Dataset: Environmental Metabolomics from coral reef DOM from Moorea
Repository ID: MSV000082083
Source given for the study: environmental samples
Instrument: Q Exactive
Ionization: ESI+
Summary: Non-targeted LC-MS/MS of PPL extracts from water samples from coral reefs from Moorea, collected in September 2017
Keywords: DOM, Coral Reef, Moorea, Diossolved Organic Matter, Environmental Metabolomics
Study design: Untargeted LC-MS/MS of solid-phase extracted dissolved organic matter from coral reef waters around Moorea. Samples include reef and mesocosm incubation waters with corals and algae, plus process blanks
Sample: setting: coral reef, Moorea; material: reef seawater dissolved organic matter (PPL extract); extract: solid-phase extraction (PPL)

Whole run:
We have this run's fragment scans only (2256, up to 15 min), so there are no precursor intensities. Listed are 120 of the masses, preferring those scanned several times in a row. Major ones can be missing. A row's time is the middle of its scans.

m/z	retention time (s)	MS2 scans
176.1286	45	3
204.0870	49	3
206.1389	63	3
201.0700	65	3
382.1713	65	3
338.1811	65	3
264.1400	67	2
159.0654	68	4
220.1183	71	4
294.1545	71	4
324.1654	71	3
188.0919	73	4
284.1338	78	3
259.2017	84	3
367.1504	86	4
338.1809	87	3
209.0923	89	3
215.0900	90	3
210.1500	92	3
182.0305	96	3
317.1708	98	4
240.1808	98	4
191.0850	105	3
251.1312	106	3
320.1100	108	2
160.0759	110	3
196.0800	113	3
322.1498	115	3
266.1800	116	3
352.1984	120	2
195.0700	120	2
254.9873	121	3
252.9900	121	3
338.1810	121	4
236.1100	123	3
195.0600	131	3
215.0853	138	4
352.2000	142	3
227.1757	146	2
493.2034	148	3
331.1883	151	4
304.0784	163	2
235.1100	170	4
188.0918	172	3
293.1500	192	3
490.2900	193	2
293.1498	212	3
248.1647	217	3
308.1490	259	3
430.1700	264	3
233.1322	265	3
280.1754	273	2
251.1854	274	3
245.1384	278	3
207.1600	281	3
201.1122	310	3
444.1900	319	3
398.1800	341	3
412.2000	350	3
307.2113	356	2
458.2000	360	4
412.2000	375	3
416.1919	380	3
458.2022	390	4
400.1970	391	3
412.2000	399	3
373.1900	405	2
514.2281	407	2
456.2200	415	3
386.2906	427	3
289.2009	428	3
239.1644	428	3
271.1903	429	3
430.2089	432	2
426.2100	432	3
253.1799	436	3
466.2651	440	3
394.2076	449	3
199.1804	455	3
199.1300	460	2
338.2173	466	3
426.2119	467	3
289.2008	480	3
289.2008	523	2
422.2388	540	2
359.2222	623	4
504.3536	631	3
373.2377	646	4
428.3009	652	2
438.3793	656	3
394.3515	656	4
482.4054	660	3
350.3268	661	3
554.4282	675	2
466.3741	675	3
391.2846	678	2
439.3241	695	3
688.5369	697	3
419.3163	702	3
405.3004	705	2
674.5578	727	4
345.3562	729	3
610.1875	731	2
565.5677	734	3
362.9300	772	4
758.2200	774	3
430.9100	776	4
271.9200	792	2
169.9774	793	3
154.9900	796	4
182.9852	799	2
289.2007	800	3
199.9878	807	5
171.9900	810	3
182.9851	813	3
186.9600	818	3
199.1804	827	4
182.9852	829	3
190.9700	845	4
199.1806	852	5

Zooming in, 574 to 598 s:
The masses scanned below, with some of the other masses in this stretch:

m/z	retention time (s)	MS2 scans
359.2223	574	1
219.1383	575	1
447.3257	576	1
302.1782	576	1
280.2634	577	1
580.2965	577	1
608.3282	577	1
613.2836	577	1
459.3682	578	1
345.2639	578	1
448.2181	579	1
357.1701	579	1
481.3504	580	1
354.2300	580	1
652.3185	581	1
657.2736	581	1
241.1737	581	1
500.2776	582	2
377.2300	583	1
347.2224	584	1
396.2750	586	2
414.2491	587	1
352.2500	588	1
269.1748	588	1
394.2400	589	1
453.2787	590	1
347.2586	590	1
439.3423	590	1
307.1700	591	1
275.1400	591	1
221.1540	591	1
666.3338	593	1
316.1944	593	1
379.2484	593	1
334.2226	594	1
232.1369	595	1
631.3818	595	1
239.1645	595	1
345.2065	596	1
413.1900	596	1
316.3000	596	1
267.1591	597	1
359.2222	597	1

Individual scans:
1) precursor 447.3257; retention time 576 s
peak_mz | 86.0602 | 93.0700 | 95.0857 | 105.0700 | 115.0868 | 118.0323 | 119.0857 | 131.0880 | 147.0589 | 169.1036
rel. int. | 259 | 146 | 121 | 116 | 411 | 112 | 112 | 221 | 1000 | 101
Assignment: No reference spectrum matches. Formula candidates: C23H47N2O4S+, score 0.20. By mass alone: 119.0857 C9H11+, 115.0868 C5H11N2O+, 105.0700 C8H9+, 95.0857 C7H11+, 93.0700 C7H9+, 86.0602 C4H8NO+.

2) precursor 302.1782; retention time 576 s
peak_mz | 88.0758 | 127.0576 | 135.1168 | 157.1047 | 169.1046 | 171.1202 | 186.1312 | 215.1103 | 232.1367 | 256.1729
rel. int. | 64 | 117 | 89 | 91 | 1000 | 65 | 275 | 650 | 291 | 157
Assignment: Likely formula C15H27NO3S ([M+H]+, ion C15H28NO3S+). Estimated probability 0.96.
Peak formulas, by exact mass:
  88.0758 C4H10NO+
  127.0576 C7H11S+
  135.1168 C10H15+
  157.1047 C9H17S+
  169.1046 C10H17S+
  171.1202 C10H19S+
  186.1312 C10H20NS+
  215.1103 C11H19O2S+ loss of C4H9NO
  232.1367 C11H22NO2S+ loss of C4H6O
  256.1729 C14H26NOS+ loss of CH2O2

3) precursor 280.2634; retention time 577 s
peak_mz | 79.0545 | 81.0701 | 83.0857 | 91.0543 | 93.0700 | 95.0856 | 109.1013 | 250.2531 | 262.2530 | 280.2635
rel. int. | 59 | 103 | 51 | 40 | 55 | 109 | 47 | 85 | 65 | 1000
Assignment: Ion formula C18H34NO+; adduct and structure open. Estimated probability 0.98.
Peak formulas, by exact mass:
  79.0545 C6H7+
  81.0701 C6H9+
  83.0857 C6H11+
  91.0543 C7H7+
  93.0700 C7H9+
  95.0856 C7H11+
  109.1013 C8H13+
  250.2531 C17H32N+ loss of CH2O
  262.2530 C18H32N+ loss of H2O
  280.2635 precursor

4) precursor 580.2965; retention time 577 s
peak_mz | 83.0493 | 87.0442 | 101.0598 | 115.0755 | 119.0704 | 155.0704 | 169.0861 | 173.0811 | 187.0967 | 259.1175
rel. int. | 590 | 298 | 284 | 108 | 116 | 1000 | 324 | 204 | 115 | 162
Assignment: Likely formula C26H42O13 ([M+NH4]+, ion C26H46NO13+). Estimated probability 0.97.
Peak formulas, by exact mass:
  83.0493 C5H7O+
  87.0442 C4H7O2+
  101.0598 C5H9O2+
  115.0755 C6H11O2+
  119.0704 C5H11O3+
  155.0704 C8H11O3+
  169.0861 C9H13O3+
  173.0811 C8H13O4+
  187.0967 C9H15O4+
  259.1175 C12H19O6+

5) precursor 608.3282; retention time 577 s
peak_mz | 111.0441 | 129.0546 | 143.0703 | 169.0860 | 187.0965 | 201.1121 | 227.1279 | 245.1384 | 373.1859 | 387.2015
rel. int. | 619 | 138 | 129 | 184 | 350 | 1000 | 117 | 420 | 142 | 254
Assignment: Likely formula C28H46O13 ([M+NH4]+, ion C28H50NO13+). Estimated probability 0.99.
Peak formulas, by exact mass:
  111.0441 C6H7O2+
  129.0546 C6H9O3+
  143.0703 C7H11O3+
  169.0860 C9H13O3+
  187.0965 C9H15O4+
  201.1121 C10H17O4+
  227.1279 C12H19O4+
  245.1384 C12H21O5+
  373.1859 C18H29O8+
  387.2015 C19H31O8+

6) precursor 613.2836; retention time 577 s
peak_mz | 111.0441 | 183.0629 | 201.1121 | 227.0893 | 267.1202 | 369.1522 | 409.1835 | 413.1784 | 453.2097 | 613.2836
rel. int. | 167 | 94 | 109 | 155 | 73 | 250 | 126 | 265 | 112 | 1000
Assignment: Elutes with scan 5, and together they fit one molecule, C28H46O13, as [M+NH4]+ there and [M+Na]+ here. The ion is then C28H46NaO13+.
Peak formulas, by exact mass:
  111.0441 C6H7O2+
  183.0629 C7H12NaO4+
  201.1121 C10H17O4+
  227.0893 C9H16NaO5+
  267.1202 C12H20NaO5+
  369.1522 C16H26NaO8+
  409.1835 C19H30NaO8+
  413.1784 C18H30NaO9+
  453.2097 C21H34NaO9+
  613.2836 precursor

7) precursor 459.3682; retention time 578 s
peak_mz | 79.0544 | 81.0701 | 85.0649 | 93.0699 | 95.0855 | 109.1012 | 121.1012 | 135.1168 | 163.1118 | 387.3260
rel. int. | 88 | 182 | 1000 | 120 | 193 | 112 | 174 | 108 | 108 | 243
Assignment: Likely formula C26H50O6 ([M+H]+, ion C26H51O6+). Estimated probability 0.72.
Peak formulas, by exact mass:
  79.0544 C6H7+
  81.0701 C6H9+
  85.0649 C5H9O+
  93.0699 C7H9+
  95.0855 C7H11+
  109.1012 C8H13+
  121.1012 C9H13+
  135.1168 C10H15+
  163.1118 C11H15O+
  387.3260 C26H43O2+

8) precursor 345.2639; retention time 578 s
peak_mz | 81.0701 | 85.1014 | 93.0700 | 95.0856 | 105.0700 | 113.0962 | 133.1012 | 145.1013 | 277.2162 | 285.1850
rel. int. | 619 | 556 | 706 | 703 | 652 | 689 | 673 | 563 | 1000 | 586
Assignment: A weak lead: FA 18:1;O3 methyl ester, C19H36O5, [M+H]+. Estimated probability 0.52.
Peak formulas, by exact mass:
  81.0701 C6H9+
  85.1014 C6H13+
  93.0700 C7H9+
  95.0856 C7H11+
  105.0700 C8H9+
  113.0962 C7H13O+
  133.1012 C10H13+
  145.1013 C11H13+
  277.2162 C18H29O2+

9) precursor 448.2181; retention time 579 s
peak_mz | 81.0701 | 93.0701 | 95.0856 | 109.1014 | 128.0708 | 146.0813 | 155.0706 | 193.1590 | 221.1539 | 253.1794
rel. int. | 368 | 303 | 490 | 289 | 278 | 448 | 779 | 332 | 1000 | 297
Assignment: Tentative composition C20H34NO10+. Estimated probability 0.80.
Peak formulas, by exact mass:
  81.0701 C6H9+
  93.0701 C7H9+
  95.0856 C7H11+
  109.1014 C8H13+
  155.0706 C8H11O3+
  193.1590 C13H21O+
  221.1539 C14H21O2+
  253.1794 C15H25O3+

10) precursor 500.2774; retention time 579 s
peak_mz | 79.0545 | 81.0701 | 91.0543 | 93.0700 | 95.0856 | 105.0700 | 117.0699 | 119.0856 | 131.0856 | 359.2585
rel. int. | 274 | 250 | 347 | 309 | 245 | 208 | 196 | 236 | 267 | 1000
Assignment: Level 3: LPE 20:5 | C25H42NO7P | [M+H]+. Double-bond position and branching are not determined.
Peak formulas, by exact mass:
  79.0545 C6H7+
  81.0701 C6H9+
  91.0543 C7H7+
  93.0700 C7H9+
  95.0856 C7H11+
  105.0700 C8H9+
  117.0699 C9H9+
  119.0856 C9H11+
  131.0856 C10H11+
  359.2585 C23H35O3+

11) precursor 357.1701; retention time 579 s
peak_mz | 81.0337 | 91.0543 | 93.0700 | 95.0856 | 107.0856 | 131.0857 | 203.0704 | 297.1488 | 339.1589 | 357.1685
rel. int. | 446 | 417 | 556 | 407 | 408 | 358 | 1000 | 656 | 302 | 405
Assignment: Ion formula C21H25O5+; adduct and structure open. Estimated probability 1.00.
Peak formulas, by exact mass:
  81.0337 C5H5O+
  91.0543 C7H7+
  93.0700 C7H9+
  95.0856 C7H11+
  107.0856 C8H11+
  131.0857 C10H11+
  203.0704 C12H11O3+
  297.1488 C19H21O3+ loss of C2H4O2
  339.1589 C21H23O4+ loss of H2O
  357.1685 precursor

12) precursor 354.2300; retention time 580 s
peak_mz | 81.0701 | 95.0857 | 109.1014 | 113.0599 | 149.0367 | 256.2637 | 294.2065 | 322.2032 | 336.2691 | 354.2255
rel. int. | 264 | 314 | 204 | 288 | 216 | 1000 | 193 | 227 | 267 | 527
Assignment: Likely formula C16H35NO5S ([M+H]+, ion C16H36NO5S+). Estimated probability 0.91.
Peak formulas, by exact mass:
  81.0701 C6H9+
  95.0857 C7H11+
  109.1014 C8H13+
  113.0599 C6H9O2+
  256.2637 C16H34NO+ loss of H2O4S

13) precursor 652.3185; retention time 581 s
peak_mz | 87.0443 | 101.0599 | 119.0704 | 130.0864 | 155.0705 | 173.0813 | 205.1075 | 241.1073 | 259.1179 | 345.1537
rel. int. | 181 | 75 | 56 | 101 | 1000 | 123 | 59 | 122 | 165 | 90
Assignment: Likely formula C29H46O15 ([M+NH4]+, ion C29H50NO15+). Estimated probability 0.90.
Ranked candidates for C29H46O15 [M+NH4]+:
  COC(=O)CC(C)OC(=O)CC(C)OC(=O)CC(C)OC(=O)CC(C)OC(=O)CC(C)OC(=O)CC(C)OC(=O)CC(C)O (in silico) (15%)
  none of these (85%)
Peak formulas, by exact mass:
  87.0443 C4H7O2+
  101.0599 C5H9O2+
  119.0704 C5H11O3+
  155.0705 C8H11O3+
  173.0813 C8H13O4+
  205.1075 C9H17O5+
  241.1073 C12H17O5+
  259.1179 C12H19O6+
  345.1537 C16H25O8+

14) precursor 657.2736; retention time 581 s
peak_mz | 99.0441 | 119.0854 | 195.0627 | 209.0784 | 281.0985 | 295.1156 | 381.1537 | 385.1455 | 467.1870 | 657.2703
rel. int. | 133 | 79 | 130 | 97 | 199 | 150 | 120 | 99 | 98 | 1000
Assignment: Appears at about the same time as scan 13, and the two masses fit one molecule, C29H46O15, as [M+NH4]+ there and [M+Na]+ here. That would make the ion C29H46NaO15+.
Peak formulas, by exact mass:
  99.0441 C5H7O2+
  119.0854 C9H11+
  195.0627 C8H12NaO4+
  209.0784 C9H14NaO4+
  295.1156 C13H20NaO6+
  657.2703 precursor

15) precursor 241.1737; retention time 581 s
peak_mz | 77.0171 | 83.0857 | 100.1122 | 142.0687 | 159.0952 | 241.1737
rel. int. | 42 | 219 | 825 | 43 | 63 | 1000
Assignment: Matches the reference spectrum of N,N'-Dicyclohexylthiourea. Formula C13H24N2S, ion [M+H]+, structure S=C(NC1CCCCC1)NC1CCCCC1.
Peak formulas, by exact mass:
  83.0857 C6H11+
  100.1122 C6H14N+
  142.0687 C7H12NS+ loss of C6H13N
  159.0952 C7H15N2S+ loss of C6H10
  241.1737 precursor

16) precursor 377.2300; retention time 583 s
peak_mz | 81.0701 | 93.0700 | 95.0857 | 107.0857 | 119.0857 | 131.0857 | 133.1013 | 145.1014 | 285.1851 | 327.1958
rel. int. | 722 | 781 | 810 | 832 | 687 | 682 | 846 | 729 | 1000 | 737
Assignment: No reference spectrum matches. Formula candidates: C20H34NaO5+, score 0.09. By mass alone: 145.1014 C11H13+, 133.1013 C10H13+, 131.0857 C10H11+, 119.0857 C9H11+, 107.0857 C8H11+, 95.0857 C7H11+, 93.0700 C7H9+, 81.0701 C6H9+.

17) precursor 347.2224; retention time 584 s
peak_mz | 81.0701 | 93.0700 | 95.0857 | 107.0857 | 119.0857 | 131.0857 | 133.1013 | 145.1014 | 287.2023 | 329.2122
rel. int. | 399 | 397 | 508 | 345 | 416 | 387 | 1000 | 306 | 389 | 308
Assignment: Ion formula C21H31O4+; adduct and structure open. Estimated probability 1.00.
Peak formulas, by exact mass:
  81.0701 C6H9+
  93.0700 C7H9+
  95.0857 C7H11+
  107.0857 C8H11+
  119.0857 C9H11+
  131.0857 C10H11+
  133.1013 C10H13+
  145.1014 C11H13+
  329.2122 C21H29O3+ loss of H2O

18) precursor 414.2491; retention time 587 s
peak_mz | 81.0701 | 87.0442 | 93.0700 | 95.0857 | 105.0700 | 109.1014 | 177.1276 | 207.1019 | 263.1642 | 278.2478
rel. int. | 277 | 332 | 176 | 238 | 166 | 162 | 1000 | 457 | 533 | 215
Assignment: Tentative composition C21H36NO7+. Estimated probability 0.50.
Peak formulas, by exact mass:
  81.0701 C6H9+
  87.0442 C4H7O2+
  93.0700 C7H9+
  95.0857 C7H11+
  105.0700 C8H9+
  109.1014 C8H13+
  177.1276 C12H17O+
  207.1019 C12H15O3+
  263.1642 C16H23O3+
  278.2478 C18H32NO+

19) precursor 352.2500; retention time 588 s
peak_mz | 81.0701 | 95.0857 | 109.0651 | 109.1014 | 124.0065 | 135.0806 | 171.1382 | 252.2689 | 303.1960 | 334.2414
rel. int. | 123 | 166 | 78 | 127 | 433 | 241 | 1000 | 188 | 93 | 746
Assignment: Likely formula C17H37NO4S ([M+H]+, ion C17H38NO4S+). Estimated probability 0.97.
Peak formulas, by exact mass:
  81.0701 C6H9+
  95.0857 C7H11+
  109.0651 C7H9O+
  109.1014 C8H13+
  124.0065 C2H6NO3S+
  135.0806 C9H11O+
  171.1382 C10H19O2+
  252.2689 C17H34N+
  334.2414 C17H36NO3S+ loss of H2O

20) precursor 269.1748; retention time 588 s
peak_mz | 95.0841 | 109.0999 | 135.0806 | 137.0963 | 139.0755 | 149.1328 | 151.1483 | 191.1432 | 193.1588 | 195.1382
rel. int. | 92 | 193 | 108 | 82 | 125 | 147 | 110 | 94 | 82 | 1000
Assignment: Likely formula C15H24O4 ([M+H]+, ion C15H25O4+). Estimated probability 0.91.
Peak formulas, by exact mass:
  135.0806 C9H11O+
  137.0963 C9H13O+
  139.0755 C8H11O2+
  149.1328 C11H17+
  151.1483 C11H19+
  191.1432 C13H19O+ loss of C2H6O3
  193.1588 C13H21O+ loss of C2H4O3
  195.1382 C12H19O2+ loss of C3H6O2

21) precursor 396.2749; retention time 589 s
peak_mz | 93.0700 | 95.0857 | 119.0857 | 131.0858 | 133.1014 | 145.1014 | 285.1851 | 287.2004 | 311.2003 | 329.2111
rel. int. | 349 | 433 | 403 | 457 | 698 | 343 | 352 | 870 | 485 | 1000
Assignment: Ion formula C22H38NO5+; adduct and structure open. Estimated probability 1.00.
Peak formulas, by exact mass:
  93.0700 C7H9+
  95.0857 C7H11+
  119.0857 C9H11+
  131.0858 C10H11+
  133.1014 C10H13+
  145.1014 C11H13+
  285.1851 C19H25O2+
  287.2004 C19H27O2+
  311.2003 C21H27O2+
  329.2111 C21H29O3+

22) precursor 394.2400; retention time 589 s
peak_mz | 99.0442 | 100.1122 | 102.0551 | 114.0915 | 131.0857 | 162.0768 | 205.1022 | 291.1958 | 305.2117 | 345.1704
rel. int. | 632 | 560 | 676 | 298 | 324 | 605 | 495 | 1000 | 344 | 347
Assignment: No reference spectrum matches. Formula candidates: C22H36NO3S+, score 0.08. By mass alone: 131.0857 C10H11+, 114.0915 C6H12NO+, 102.0551 C4H8NO2+, 100.1122 C6H14N+, 99.0442 C5H7O2+.

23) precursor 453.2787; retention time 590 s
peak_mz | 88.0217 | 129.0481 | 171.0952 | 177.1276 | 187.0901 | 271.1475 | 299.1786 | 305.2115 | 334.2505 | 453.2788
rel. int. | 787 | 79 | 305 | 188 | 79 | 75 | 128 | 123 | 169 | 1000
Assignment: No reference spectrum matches. Formula candidates: C24H41N2O4S+, score 0.89. The first would be C24H40N2O4S as [M+H]+. If C24H41N2O4S+: assigned product ions: 305.2115 C19H29O3+, 299.1786 C15H27N2O2S+, 271.1475 C13H23N2O2S+, 187.0901 C8H15N2OS+, 177.1276 C12H17O+, 171.0952 C8H15N2S+, 129.0481 C5H9N2S+, 88.0217 C3H6NS+.

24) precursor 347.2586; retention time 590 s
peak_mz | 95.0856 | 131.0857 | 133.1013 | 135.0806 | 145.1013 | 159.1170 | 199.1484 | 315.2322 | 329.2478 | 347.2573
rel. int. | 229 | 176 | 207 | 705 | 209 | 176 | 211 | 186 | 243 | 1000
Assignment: Ion formula C22H35O3+; adduct and structure open. Estimated probability 1.00.
Peak formulas, by exact mass:
  95.0856 C7H11+
  131.0857 C10H11+
  133.1013 C10H13+
  135.0806 C9H11O+
  145.1013 C11H13+
  159.1170 C12H15+
  199.1484 C15H19+
  315.2322 C21H31O2+ loss of CH4O
  329.2478 C22H33O2+ loss of H2O
  347.2573 precursor

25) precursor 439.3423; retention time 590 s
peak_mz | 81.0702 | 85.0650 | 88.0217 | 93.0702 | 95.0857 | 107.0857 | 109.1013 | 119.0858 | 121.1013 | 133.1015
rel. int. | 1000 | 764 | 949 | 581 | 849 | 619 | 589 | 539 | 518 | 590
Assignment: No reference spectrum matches. No confident formula. By mass alone: 133.1015 C10H13+, 121.1013 C9H13+, 119.0858 C9H11+, 109.1013 C8H13+, 107.0857 C8H11+, 95.0857 C7H11+, 93.0702 C7H9+, 85.0650 C5H9O+, 81.0702 C6H9+.

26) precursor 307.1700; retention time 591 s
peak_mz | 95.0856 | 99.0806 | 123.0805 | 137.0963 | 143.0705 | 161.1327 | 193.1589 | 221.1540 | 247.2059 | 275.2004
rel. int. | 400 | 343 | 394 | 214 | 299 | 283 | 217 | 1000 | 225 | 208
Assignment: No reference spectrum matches. Formula candidates: C21H23O2+, score 0.56. If C21H23O2+: fragments: 161.1327 C12H17+, 137.0963 C9H13O+, 123.0805 C8H11O+, 99.0806 C6H11O+, 95.0856 C7H11+.

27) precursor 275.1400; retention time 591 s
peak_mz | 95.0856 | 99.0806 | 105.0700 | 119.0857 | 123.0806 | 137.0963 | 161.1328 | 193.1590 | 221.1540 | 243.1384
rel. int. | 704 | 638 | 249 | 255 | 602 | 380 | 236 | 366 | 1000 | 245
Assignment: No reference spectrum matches. No confident formula. By mass alone: 161.1328 C12H17+, 137.0963 C9H13O+, 123.0806 C8H11O+, 119.0857 C9H11+, 105.0700 C8H9+, 99.0806 C6H11O+, 95.0856 C7H11+.

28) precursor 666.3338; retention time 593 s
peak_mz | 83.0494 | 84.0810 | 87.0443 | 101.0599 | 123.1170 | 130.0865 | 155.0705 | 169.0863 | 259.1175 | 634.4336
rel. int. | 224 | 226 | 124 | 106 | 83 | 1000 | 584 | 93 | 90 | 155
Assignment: Ion formula C30H52NO15+; adduct and structure open. This scan alone may not settle the call. Estimated probability 0.94.
Peak formulas, by exact mass:
  83.0494 C5H7O+
  87.0443 C4H7O2+
  101.0599 C5H9O2+
  123.1170 C9H15+
  155.0705 C8H11O3+
  169.0863 C9H13O3+
  259.1175 C12H19O6+

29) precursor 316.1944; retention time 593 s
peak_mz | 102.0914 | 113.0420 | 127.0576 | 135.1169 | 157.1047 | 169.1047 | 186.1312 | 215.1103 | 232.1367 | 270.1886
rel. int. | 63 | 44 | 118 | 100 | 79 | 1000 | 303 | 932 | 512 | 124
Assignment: Likely formula C16H29NO3S ([M+H]+, ion C16H30NO3S+). Estimated probability 0.94.
Peak formulas, by exact mass:
  102.0914 C5H12NO+
  113.0420 C6H9S+
  127.0576 C7H11S+
  135.1169 C10H15+
  157.1047 C9H17S+
  169.1047 C10H17S+
  186.1312 C10H20NS+
  215.1103 C11H19O2S+
  232.1367 C11H22NO2S+ loss of C5H8O
  270.1886 C15H28NOS+ loss of CH2O2

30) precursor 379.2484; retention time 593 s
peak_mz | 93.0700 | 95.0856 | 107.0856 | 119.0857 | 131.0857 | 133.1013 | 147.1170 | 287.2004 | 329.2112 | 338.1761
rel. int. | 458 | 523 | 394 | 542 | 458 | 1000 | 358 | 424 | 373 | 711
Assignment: Likely formula C22H34O5 ([M+H]+, ion C22H35O5+). Estimated probability 0.98.
Peak formulas, by exact mass:
  93.0700 C7H9+
  95.0856 C7H11+
  107.0856 C8H11+
  119.0857 C9H11+
  131.0857 C10H11+
  133.1013 C10H13+
  147.1170 C11H15+
  287.2004 C19H27O2+ loss of C3H8O3
  329.2112 C21H29O3+

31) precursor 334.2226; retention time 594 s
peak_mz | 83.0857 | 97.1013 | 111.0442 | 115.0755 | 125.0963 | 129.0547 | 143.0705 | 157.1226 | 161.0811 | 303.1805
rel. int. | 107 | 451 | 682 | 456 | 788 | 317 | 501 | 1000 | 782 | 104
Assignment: Ion formula C16H32NO6+; adduct and structure open. Estimated probability 1.00.
Peak formulas, by exact mass:
  83.0857 C6H11+
  97.1013 C7H13+
  111.0442 C6H7O2+
  115.0755 C6H11O2+
  125.0963 C8H13O+
  129.0547 C6H9O3+
  143.0705 C7H11O3+
  157.1226 C9H17O2+
  161.0811 C7H13O4+
  303.1805 C15H27O6+ loss of CH5N

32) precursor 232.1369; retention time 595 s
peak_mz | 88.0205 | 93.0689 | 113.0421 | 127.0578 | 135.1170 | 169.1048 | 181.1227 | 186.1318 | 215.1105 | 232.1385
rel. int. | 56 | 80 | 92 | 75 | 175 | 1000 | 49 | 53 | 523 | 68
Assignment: Ion formula C11H22NO2S+; adduct and structure open. Estimated probability 0.99.
Peak formulas, by exact mass:
  113.0421 C6H9S+
  127.0578 C7H11S+
  135.1170 C10H15+
  169.1048 C10H17S+ loss of CH5NO2
  181.1227 C11H17O2+
  186.1318 C10H20NS+ loss of CH2O2
  215.1105 C11H19O2S+ loss of NH3
  232.1385 precursor

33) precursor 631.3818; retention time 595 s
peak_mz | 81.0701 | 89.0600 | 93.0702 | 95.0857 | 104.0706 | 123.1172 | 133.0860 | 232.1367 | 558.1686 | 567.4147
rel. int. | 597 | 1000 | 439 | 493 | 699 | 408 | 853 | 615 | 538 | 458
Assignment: Comes out with scan 29, and the two masses fit one molecule, C16H29NO3S, as [M+H]+ there and [2M+H]+ here. Without that clue: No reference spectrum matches. No confident formula. By mass alone: 133.0860 C6H13O3+, 123.1172 C9H15+, 104.0706 C4H10NO2+, 95.0857 C7H11+, 93.0702 C7H9+, 89.0600 C4H9O2+, 81.0701 C6H9+. Often a marker: 133.0860 (polyethylene glycol unit), 89.0600 (polyethylene glycol unit); isomers are possible.

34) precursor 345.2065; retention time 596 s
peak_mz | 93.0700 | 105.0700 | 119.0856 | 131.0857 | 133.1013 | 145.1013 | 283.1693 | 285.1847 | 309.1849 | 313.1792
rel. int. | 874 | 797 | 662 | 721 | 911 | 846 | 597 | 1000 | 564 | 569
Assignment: Ion formula C21H29O4+; adduct and structure open. Estimated probability 1.00.
Peak formulas, by exact mass:
  93.0700 C7H9+
  105.0700 C8H9+
  119.0856 C9H11+
  131.0857 C10H11+
  133.1013 C10H13+
  145.1013 C11H13+
  283.1693 C19H23O2+ loss of C2H6O2
  285.1847 C19H25O2+ loss of C2H4O2
  309.1849 C21H25O2+ loss of 2 H2O
  313.1792 C20H25O3+ loss of CH4O

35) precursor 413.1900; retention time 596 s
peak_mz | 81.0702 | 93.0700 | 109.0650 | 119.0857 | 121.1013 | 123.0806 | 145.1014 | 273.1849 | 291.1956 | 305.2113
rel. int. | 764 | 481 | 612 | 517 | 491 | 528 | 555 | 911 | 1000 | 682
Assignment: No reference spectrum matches. Formula candidates: C23H29N2O3S+, score 0.71. The first would be C23H28N2O3S as [M+H]+. If C23H29N2O3S+: fragments: 273.1849 C18H25O2+, 145.1014 C11H13+, 123.0806 C8H11O+, 121.1013 C9H13+, 119.0857 C9H11+, 109.0650 C7H9O+, 93.0700 C7H9+, 81.0702 C6H9+.

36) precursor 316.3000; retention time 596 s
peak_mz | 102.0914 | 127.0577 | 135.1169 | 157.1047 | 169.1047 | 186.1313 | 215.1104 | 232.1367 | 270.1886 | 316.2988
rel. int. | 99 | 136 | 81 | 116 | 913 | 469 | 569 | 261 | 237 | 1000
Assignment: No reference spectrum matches. No confident formula. By mass alone: 135.1169 C10H15+, 102.0914 C5H12NO+.

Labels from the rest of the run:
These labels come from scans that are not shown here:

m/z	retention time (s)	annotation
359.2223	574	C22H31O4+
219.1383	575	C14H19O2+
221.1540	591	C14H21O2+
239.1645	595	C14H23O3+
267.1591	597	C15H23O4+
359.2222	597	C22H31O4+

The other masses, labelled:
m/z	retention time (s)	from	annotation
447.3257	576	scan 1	unknown
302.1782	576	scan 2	probably C15H27NO3S [M+H]+
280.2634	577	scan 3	C18H34NO+
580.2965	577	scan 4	probably C26H42O13 [M+NH4]+
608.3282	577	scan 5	probably C28H46O13 [M+NH4]+
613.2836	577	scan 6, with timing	probably [M+Na]+ of the molecule that gives 608.3282 (C28H46O13)
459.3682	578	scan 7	probably C26H50O6 [M+H]+
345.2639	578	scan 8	tentatively FA 18:1;O3 methyl ester, C19H36O5 [M+H]+
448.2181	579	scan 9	tentatively C20H34NO10+
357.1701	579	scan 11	C21H25O5+
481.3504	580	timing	probably [M+Na]+ of the molecule that gives 459.3682 (C26H50O6)
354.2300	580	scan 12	probably C16H35NO5S [M+H]+
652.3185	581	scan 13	probably C29H46O15 [M+NH4]+
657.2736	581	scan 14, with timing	probably [M+Na]+ of the molecule that gives 652.3185 (C29H46O15)
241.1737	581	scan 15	putatively N,N'-Dicyclohexylthiourea, C13H24N2S [M+H]+, usually a lab contaminant
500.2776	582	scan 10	LPE 20:5, C25H42NO7P [M+H]+
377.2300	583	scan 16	unknown
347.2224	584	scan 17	C21H31O4+
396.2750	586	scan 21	C22H38NO5+
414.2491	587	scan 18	tentatively C21H36NO7+
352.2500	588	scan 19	probably C17H37NO4S [M+H]+
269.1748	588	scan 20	probably C15H24O4 [M+H]+
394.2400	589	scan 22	unknown
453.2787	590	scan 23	unknown
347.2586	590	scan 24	C22H35O3+
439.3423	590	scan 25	unknown
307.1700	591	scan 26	unknown
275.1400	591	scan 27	unknown
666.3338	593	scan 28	probably C30H52NO15+
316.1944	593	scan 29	probably C16H29NO3S [M+H]+
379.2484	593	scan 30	probably C22H34O5 [M+H]+
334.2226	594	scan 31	C16H32NO6+
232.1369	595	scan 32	C11H22NO2S+
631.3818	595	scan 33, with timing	probably [2M+H]+ of the molecule that gives 316.1944 (C16H29NO3S)
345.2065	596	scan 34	C21H29O4+
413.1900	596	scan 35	unknown
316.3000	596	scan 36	unknown

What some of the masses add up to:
- At 577 s, 2 masses probably come from one molecule, C28H46O13: 608.3282 [M+NH4]+ and 613.2836 [M+Na]+.
- At 578 s, 2 masses probably come from one molecule, C26H50O6: 459.3682 [M+H]+ and 481.3504 [M+Na]+.
- At 581 s, 2 masses probably come from one molecule, C29H46O15: 652.3185 [M+NH4]+ and 657.2736 [M+Na]+.
- At 593 s, 2 masses probably come from one molecule, C16H29NO3S: 316.1944 [M+H]+ and 631.3818 [2M+H]+.